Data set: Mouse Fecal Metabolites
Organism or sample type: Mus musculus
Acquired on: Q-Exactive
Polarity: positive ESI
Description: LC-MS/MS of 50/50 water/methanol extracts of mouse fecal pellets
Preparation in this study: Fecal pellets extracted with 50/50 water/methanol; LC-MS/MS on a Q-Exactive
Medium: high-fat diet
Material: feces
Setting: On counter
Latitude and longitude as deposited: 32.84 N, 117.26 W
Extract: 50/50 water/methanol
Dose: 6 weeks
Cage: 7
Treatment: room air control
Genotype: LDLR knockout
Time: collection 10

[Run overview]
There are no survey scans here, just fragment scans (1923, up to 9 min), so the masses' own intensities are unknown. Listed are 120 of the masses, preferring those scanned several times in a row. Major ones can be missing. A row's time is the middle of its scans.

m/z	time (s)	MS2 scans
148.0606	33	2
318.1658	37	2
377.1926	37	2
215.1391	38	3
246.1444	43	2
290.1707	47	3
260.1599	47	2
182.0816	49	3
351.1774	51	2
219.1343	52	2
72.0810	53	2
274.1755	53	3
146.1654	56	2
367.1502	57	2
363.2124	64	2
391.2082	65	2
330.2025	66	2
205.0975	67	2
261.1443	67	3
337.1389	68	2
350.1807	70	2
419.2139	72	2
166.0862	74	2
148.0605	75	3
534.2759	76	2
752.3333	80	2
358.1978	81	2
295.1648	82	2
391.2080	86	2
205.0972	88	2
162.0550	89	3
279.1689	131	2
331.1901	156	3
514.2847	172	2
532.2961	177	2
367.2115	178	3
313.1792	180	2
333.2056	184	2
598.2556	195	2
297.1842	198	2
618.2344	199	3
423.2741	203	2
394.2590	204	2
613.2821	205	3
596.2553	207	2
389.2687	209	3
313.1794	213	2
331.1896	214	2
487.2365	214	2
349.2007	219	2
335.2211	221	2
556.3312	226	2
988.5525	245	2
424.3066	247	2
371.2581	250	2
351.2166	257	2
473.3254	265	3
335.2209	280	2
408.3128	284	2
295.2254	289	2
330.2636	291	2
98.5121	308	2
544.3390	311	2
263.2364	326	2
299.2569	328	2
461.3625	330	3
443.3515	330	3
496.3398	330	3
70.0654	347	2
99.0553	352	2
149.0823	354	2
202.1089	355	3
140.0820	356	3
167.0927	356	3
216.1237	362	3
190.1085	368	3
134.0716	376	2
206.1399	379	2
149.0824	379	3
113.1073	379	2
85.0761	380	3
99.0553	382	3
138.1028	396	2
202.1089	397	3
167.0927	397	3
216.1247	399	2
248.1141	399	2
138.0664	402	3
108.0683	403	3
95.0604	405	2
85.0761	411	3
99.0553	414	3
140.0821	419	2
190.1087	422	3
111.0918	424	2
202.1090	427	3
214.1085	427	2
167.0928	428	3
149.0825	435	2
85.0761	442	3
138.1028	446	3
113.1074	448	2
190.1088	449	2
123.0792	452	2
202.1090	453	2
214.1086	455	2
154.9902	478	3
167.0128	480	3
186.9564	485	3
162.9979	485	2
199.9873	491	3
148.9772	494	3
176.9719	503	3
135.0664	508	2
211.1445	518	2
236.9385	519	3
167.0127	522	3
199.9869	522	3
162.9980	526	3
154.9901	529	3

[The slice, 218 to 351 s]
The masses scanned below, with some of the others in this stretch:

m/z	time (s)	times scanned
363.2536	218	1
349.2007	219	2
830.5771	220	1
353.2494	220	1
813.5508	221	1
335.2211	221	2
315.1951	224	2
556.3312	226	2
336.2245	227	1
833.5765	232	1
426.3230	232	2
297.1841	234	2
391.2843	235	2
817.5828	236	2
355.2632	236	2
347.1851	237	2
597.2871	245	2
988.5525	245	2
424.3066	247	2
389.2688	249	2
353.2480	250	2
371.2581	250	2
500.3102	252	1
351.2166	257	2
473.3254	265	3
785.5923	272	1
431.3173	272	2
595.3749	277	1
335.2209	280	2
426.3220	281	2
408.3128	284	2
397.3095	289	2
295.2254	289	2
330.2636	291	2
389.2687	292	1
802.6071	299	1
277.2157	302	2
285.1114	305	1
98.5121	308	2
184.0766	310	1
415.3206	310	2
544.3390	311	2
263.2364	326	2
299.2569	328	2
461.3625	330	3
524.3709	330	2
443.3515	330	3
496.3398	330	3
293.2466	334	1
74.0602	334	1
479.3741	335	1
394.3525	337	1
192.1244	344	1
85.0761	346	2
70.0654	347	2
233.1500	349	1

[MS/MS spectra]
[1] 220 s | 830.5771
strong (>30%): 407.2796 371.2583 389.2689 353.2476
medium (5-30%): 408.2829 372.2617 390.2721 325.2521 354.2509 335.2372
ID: [2M+NH4]+ of C24H38O5; probably 3-alpha-7-beta-12-keto, CC(CCC(=O)O)C1CCC2C3C(O)CC4CC(O)CCC4(C)C3CC(=O)C12C or a near isomer. Another ion of the same compound would help confirm this. Confidence 0.77.
Fragment ions: 325.2521: C23H33O+; 335.2372: C24H31O+; 353.2476: C24H33O2+; 371.2583: C24H35O3+; 389.2689: C24H37O4+; 407.2796: C24H39O5+

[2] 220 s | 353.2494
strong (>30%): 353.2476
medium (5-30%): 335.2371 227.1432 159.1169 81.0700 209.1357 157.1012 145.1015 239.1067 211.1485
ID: The ion is C24H33O2+. May be an in-source fragment. Confidence 0.99.
Fragment ions: 81.0700: C6H9+; 145.1015: C11H13+; 157.1012: C12H13+; 159.1169: C12H15+; 211.1485: C16H19+; 227.1432: C16H19O+; 239.1067: C16H15O2+; 335.2371: C24H31O+; 353.2476: C24H33O2+ precursor

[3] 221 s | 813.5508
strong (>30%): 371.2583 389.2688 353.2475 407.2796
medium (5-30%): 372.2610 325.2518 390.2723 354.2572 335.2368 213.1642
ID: Elutes with scan 1, and the two masses fit one molecule, C24H38O5, as [2M+NH4]+ there and [2M+H]+ here. That would make the ion C48H77O10+.
Fragment ions: 213.1642: C16H21+; 325.2518: C23H33O+; 335.2368: C24H31O+; 353.2475: C24H33O2+; 354.2572: C24H34O2+•; 371.2583: C24H35O3+; 389.2688: C24H37O4+; 407.2796: C24H39O5+

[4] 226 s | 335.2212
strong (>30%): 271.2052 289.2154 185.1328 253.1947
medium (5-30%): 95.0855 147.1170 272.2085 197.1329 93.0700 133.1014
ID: Likely formula C20H30O4 ([M+H]+, ion C20H31O4+). Confidence 0.95.
Structure candidates for C20H30O4 [M+H]+, most likely first: 0.17 Agathic acid, C=C1CCC2C(C)(C(=O)O)CCCC2(C)C1CCC(C)=CC(=O)O; 0.11 C=CC1(C)CC(O)C2(CCC3C(C)(C(=O)O)CCCC3(C)C2=O)C1; 0.07 CC1(C(=O)O)CCCC2(C)C3CCC4CC3(CCC12)CC4C(=O)O; 0.65 something else
Fragment ions: 93.0700: C7H9+; 95.0855: C7H11+; 133.1014: C10H13+; 147.1170: C11H15+; 185.1328: C14H17+; 253.1947: C19H25+; 271.2052: C19H27O+; 289.2154: C19H29O2+

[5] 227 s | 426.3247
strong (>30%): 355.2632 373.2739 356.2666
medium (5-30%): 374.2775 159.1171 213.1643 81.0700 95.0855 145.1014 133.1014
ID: [M+NH4]+ of C24H40O5: cholic acid, CC(CCC(=O)O)C1CCC2C3C(O)CC4CC(O)CCC4(C)C3CC(O)C12C, or an isomer much like it. Confidence 0.98.
Structure candidates for C24H40O5 [M+NH4]+, most likely first: 0.45 cholic acid, CC(CCC(=O)O)C1CCC2C3C(O)CC4CC(O)CCC4(C)C3CC(O)C12C; 0.10 Muricholic acid, CC(CCC(=O)O)C1CCC2C3C(O)C(O)C4CC(O)CCC4(C)C3CCC12C; 0.07 CC(CCC(=O)O)C1C(O)CC2C3C(O)CC4CCCCC4(C)C3CC(O)C21C; 0.05 CC(CCC(=O)O)C1CC(O)C2C3CCC4CC(O)CCC4(C)C3C(O)CC12C; 0.04 1,3,12-Trihydroxycholan-24-oic acid, CC(CCC(=O)O)C1CCC2C3CCC4CC(O)CC(O)C4(C)C3CC(O)C12C; 0.29 something else
Fragment ions: 81.0700: C6H9+; 95.0855: C7H11+; 133.1014: C10H13+; 145.1014: C11H13+; 159.1171: C12H15+; 213.1643: C16H21+; 355.2632: C24H35O2+; 373.2739: C24H37O3+

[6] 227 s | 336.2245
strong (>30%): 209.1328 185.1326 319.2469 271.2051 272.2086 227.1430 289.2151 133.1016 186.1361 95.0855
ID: Neutral losses: CH2O2 + H2O to 272.2086. Small ions: 133.1016 C10H13+, 95.0855 C7H11+.

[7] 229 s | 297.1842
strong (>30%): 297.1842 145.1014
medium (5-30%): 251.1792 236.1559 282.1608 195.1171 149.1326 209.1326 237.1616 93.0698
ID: The ion is C20H25O2+. Confidence 1.00.
Fragment ions: 93.0698: C7H9+; 145.1014: C11H13+; 149.1326: C11H17+; 195.1171: C15H15+; 209.1326: C16H17+; 236.1559: C18H20+•; 251.1792: C19H23+; 282.1608: C19H22O2+•; 297.1842: C20H25O2+ precursor

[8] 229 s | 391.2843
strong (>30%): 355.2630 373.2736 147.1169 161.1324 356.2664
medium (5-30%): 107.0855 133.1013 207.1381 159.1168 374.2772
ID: C24H40O5, seen as [M+H-H2O]+. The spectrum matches cholic acid, CC(CCC(=O)O)C1CCC2C3C(O)CC4CC(O)CCC4(C)C3CC(O)C12C (MSI level 2).
Fragment ions: 107.0855: C8H11+; 133.1013: C10H13+; 147.1169: C11H15+; 159.1168: C12H15+; 161.1324: C12H17+; 207.1381: C13H19O2+; 355.2630: C24H35O2+; 373.2736: C24H37O3+

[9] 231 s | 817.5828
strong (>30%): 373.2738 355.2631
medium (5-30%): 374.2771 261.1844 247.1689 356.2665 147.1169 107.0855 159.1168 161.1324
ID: Elutes with scan 5, and the two masses fit one molecule, C24H40O5, as [M+NH4]+ there and [2M+H]+ here. That would make the ion C48H81O10+.
Fragment ions: 107.0855: C8H11+; 147.1169: C11H15+; 159.1168: C12H15+; 161.1324: C12H17+; 247.1689: C16H23O2+; 261.1844: C17H25O2+; 355.2631: C24H35O2+; 373.2738: C24H37O3+

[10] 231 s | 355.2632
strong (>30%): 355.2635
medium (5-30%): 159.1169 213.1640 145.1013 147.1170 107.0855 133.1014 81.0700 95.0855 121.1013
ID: The ion is C24H35O2+. May be an in-source fragment. Confidence 1.00.
Fragment ions: 81.0700: C6H9+; 95.0855: C7H11+; 107.0855: C8H11+; 121.1013: C9H13+; 133.1014: C10H13+; 145.1013: C11H13+; 147.1170: C11H15+; 159.1169: C12H15+; 213.1640: C16H21+; 355.2635: C24H35O2+ precursor

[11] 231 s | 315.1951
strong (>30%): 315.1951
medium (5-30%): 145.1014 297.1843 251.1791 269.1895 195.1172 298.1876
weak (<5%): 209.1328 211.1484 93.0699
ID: The ion is C20H27O3+. Confidence 1.00.
Fragment ions: 93.0699: C7H9+; 145.1014: C11H13+; 195.1172: C15H15+; 209.1328: C16H17+; 211.1484: C16H19+; 251.1791: C19H23+; 269.1895: C19H25O+; 297.1843: C20H25O2+; 315.1951: C20H27O3+ precursor

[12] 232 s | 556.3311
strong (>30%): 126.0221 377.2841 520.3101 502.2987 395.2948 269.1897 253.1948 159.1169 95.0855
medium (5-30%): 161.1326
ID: Likely formula C29H49NO7S ([M+H]+, ion C29H50NO7S+). Confidence 0.85. Likely class: Steroids and steroid derivatives.
Fragment ions: 95.0855: C7H11+; 126.0221: C2H8NO3S+; 159.1169: C12H15+; 161.1326: C12H17+; 253.1948: C19H25+; 269.1897: C19H25O+; 377.2841: C27H37O+; 395.2948: C27H39O2+; 502.2987: C29H44NO4S+; 520.3101: C29H46NO5S+

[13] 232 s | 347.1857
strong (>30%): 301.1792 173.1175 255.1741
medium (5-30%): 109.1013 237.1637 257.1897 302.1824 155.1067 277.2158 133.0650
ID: Likely formula C20H26O5 ([M+H]+, ion C20H27O5+). Confidence 0.94.
Fragment ions: 109.1013: C8H13+; 133.0650: C9H9O+; 155.1067: C9H15O2+; 173.1175: C9H17O3+; 237.1637: C18H21+; 255.1741: C18H23O+; 257.1897: C18H25O+; 301.1792: C19H25O3+

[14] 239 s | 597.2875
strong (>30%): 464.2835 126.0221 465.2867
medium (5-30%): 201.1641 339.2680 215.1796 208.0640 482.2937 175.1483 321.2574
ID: [M+NH4]+ of C26H45NO9S2: Taurochenodeoxycholic acid 3-sulfate, CC(CCC(=O)NCCS(=O)(=O)O)C1CCC2C3C(O)CC4CC(OS(=O)(=O)O)CCC4(C)C3CCC12C, or an isomer much like it. Confidence 0.91. Likely class: Steroids and steroid derivatives.
Structure candidates for C26H45NO9S2 [M+NH4]+, most likely first: 0.38 Taurochenodeoxycholic acid 3-sulfate, CC(CCC(=O)NCCS(=O)(=O)O)C1CCC2C3C(O)CC4CC(OS(=O)(=O)O)CCC4(C)C3CCC12C; 0.12 Taurochenodeoxycholic acid 7-sulfate, CC(CCC(=O)NCCS(=O)(=O)O)C1CCC2C3C(OS(=O)(=O)O)CC4CC(O)CCC4(C)C3CCC12C; 0.09 taurodeoxycholic acid 3-sulfate, CC(CCC(=O)NCCS(=O)(=O)O)C1CCC2C3CCC4CC(OS(=O)(=O)O)CCC4(C)C3CC(O)C12C; 0.41 something else
Fragment ions: 126.0221: C2H8NO3S+; 175.1483: C13H19+; 201.1641: C15H21+; 208.0640: C7H14NO4S+; 215.1796: C16H23+; 339.2680: C24H35O+; 464.2835: C22H42NO9+

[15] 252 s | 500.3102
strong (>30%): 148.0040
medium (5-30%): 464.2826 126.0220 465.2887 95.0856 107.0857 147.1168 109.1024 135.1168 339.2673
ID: Small ions: 147.1168 C11H15+, 135.1168 C10H15+, 107.0857 C8H11+, 95.0856 C7H11+.

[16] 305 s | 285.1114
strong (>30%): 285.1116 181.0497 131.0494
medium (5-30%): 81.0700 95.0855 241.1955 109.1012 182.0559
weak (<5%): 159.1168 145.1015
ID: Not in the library, but it fragments like 5-hydroxy-7-methoxy-2-phenyl-2,3-dihydrochromen-4-one (COc1cc(O)c2c(c1)OC(c1ccccc1)CC2=O) offset by +14.0157 = +CH2. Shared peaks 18, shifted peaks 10. Ion C17H17O4+, neutral C17H16O4. Reads as one more CH2 (methylated form or homolog). The scaffold is a hypothesis.
Fragment ions: 81.0700: C6H9+; 95.0855: C7H11+; 131.0494: C9H7O+; 145.1015: C11H13+; 181.0497: C9H9O4+; 285.1116: C17H17O4+ precursor

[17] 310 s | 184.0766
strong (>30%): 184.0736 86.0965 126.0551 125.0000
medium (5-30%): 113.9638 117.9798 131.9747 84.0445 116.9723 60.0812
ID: Small ions: 60.0812 C3H10N+.

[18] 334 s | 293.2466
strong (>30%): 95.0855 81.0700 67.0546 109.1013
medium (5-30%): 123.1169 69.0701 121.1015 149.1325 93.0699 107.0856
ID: Tentatively the lipid FA 18:3 methyl ester (C19H32O2, [M+H]+). Confidence 0.58.
Fragment ions: 67.0546: C5H7+; 69.0701: C5H9+; 81.0700: C6H9+; 93.0699: C7H9+; 95.0855: C7H11+; 107.0856: C8H11+; 109.1013: C8H13+; 121.1015: C9H13+; 123.1169: C9H15+; 149.1325: C11H17+

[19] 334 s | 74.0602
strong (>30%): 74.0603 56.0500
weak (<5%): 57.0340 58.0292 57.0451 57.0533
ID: Likely formula C3H7NO ([M+H]+, ion C3H8NO+). Confidence 0.96.
Structure candidates for C3H7NO [M+H]+, most likely first: 0.42 Aminoacetone, CC(=O)CN; 0.06 Acetone oxime, CC(C)=NO; 0.03 N-Methylacetamide, CNC(C)=O; 0.03 3-Aminopropanal, NCCC=O; 0.46 something else
Fragment ions: 56.0500: C3H6N+; 57.0340: C3H5O+; 58.0292: C2H4NO+; 74.0603: C3H8NO+ precursor

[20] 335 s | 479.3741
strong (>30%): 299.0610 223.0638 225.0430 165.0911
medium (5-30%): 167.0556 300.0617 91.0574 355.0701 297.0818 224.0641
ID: Likely siloxane background ion. Confidence 0.95.

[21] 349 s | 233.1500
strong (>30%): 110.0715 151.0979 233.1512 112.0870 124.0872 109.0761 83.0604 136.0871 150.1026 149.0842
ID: Ion formula probably C11H17N6+. Another ion of the same compound would help confirm this. Confidence 0.74.
Fragment ions: 83.0604: C4H7N2+; 109.0761: C6H9N2+; 110.0715: C5H8N3+; 112.0870: C5H10N3+; 124.0872: C6H10N3+; 136.0871: C7H10N3+; 150.1026: C8H12N3+; 151.0979: C7H11N4+; 233.1512: C11H17N6+ precursor

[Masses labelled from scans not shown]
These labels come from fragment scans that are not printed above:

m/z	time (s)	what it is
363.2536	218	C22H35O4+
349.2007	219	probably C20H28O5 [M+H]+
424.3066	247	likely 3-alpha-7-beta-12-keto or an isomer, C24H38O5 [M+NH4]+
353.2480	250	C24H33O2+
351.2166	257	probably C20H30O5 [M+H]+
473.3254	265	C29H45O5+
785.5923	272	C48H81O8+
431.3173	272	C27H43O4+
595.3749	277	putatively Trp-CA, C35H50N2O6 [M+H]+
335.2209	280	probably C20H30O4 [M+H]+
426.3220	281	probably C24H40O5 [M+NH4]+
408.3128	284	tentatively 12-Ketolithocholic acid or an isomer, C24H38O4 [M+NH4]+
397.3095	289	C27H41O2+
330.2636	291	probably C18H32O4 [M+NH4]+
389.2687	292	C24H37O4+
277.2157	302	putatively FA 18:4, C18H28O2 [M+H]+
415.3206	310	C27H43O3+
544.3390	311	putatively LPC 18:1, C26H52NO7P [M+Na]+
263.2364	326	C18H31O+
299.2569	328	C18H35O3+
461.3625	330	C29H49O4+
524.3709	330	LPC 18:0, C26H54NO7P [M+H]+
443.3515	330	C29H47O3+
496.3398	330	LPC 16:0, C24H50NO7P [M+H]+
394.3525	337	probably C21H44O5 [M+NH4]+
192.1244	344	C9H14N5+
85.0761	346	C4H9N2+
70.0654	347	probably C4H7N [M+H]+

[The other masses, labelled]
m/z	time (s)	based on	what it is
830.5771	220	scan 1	likely 3-alpha-7-beta-12-keto or an isomer, C24H38O5 [2M+NH4]+
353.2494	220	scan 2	C24H33O2+
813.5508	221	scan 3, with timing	probably [2M+H]+ of the molecule that gives 830.5771 (likely 3-alpha-7-beta-12-keto or an isomer)
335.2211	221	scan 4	probably C20H30O4 [M+H]+
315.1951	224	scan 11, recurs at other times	C20H27O3+ (perhaps background, or a peak's tail)
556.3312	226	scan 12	probably C29H49NO7S [M+H]+
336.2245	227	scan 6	unassigned
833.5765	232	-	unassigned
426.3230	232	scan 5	cholic acid or an isomer, C24H40O5 [M+NH4]+
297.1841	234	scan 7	C20H25O2+
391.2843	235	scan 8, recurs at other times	putatively cholic acid, C24H40O5 [M+H-H2O]+ (perhaps background, or a peak's tail)
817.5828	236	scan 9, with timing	probably [2M+H]+ of the molecule that gives 426.3230 (cholic acid or an isomer)
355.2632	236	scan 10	C24H35O2+
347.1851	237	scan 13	probably C20H26O5 [M+H]+
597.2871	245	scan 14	Taurochenodeoxycholic acid 3-sulfate or an isomer, C26H45NO9S2 [M+NH4]+
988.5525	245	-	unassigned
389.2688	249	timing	probably [M+H-H2O]+ of the molecule that gives 424.3066 (likely 3-alpha-7-beta-12-keto or an isomer)
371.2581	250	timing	probably [M+H-2H2O]+ of the molecule that gives 424.3066 (likely 3-alpha-7-beta-12-keto or an isomer)
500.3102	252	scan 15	unassigned
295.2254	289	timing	probably [M+H-H2O]+ of the molecule that gives 330.2636 (C18H32O4)
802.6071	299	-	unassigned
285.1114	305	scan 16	C17H17O4+
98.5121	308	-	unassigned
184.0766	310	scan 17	unassigned
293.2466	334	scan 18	tentatively FA 18:3 methyl ester, C19H32O2 [M+H]+
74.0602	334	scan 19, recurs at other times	probably C3H7NO [M+H]+ (perhaps background, or a peak's tail)
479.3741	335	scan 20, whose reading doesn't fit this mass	unassigned
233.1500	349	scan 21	tentatively C11H17N6+

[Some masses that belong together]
- At 220 s, 2 masses probably come from one molecule, likely 3-alpha-7-beta-12-keto or an isomer (C24H38O5): 830.5771 [2M+NH4]+ and 813.5508 [2M+H]+.
- At 232 s, 2 masses probably come from one molecule, cholic acid or an isomer (C24H40O5): 426.3230 [M+NH4]+ and 817.5828 [2M+H]+.
- At 247 s, 3 masses probably come from one molecule, likely 3-alpha-7-beta-12-keto or an isomer (C24H38O5): 424.3066 [M+NH4]+, 389.2688 [M+H-H2O]+ and 371.2581 [M+H-2H2O]+.
- At 291 s, 2 masses probably come from one molecule, C18H32O4: 330.2636 [M+NH4]+ and 295.2254 [M+H-H2O]+.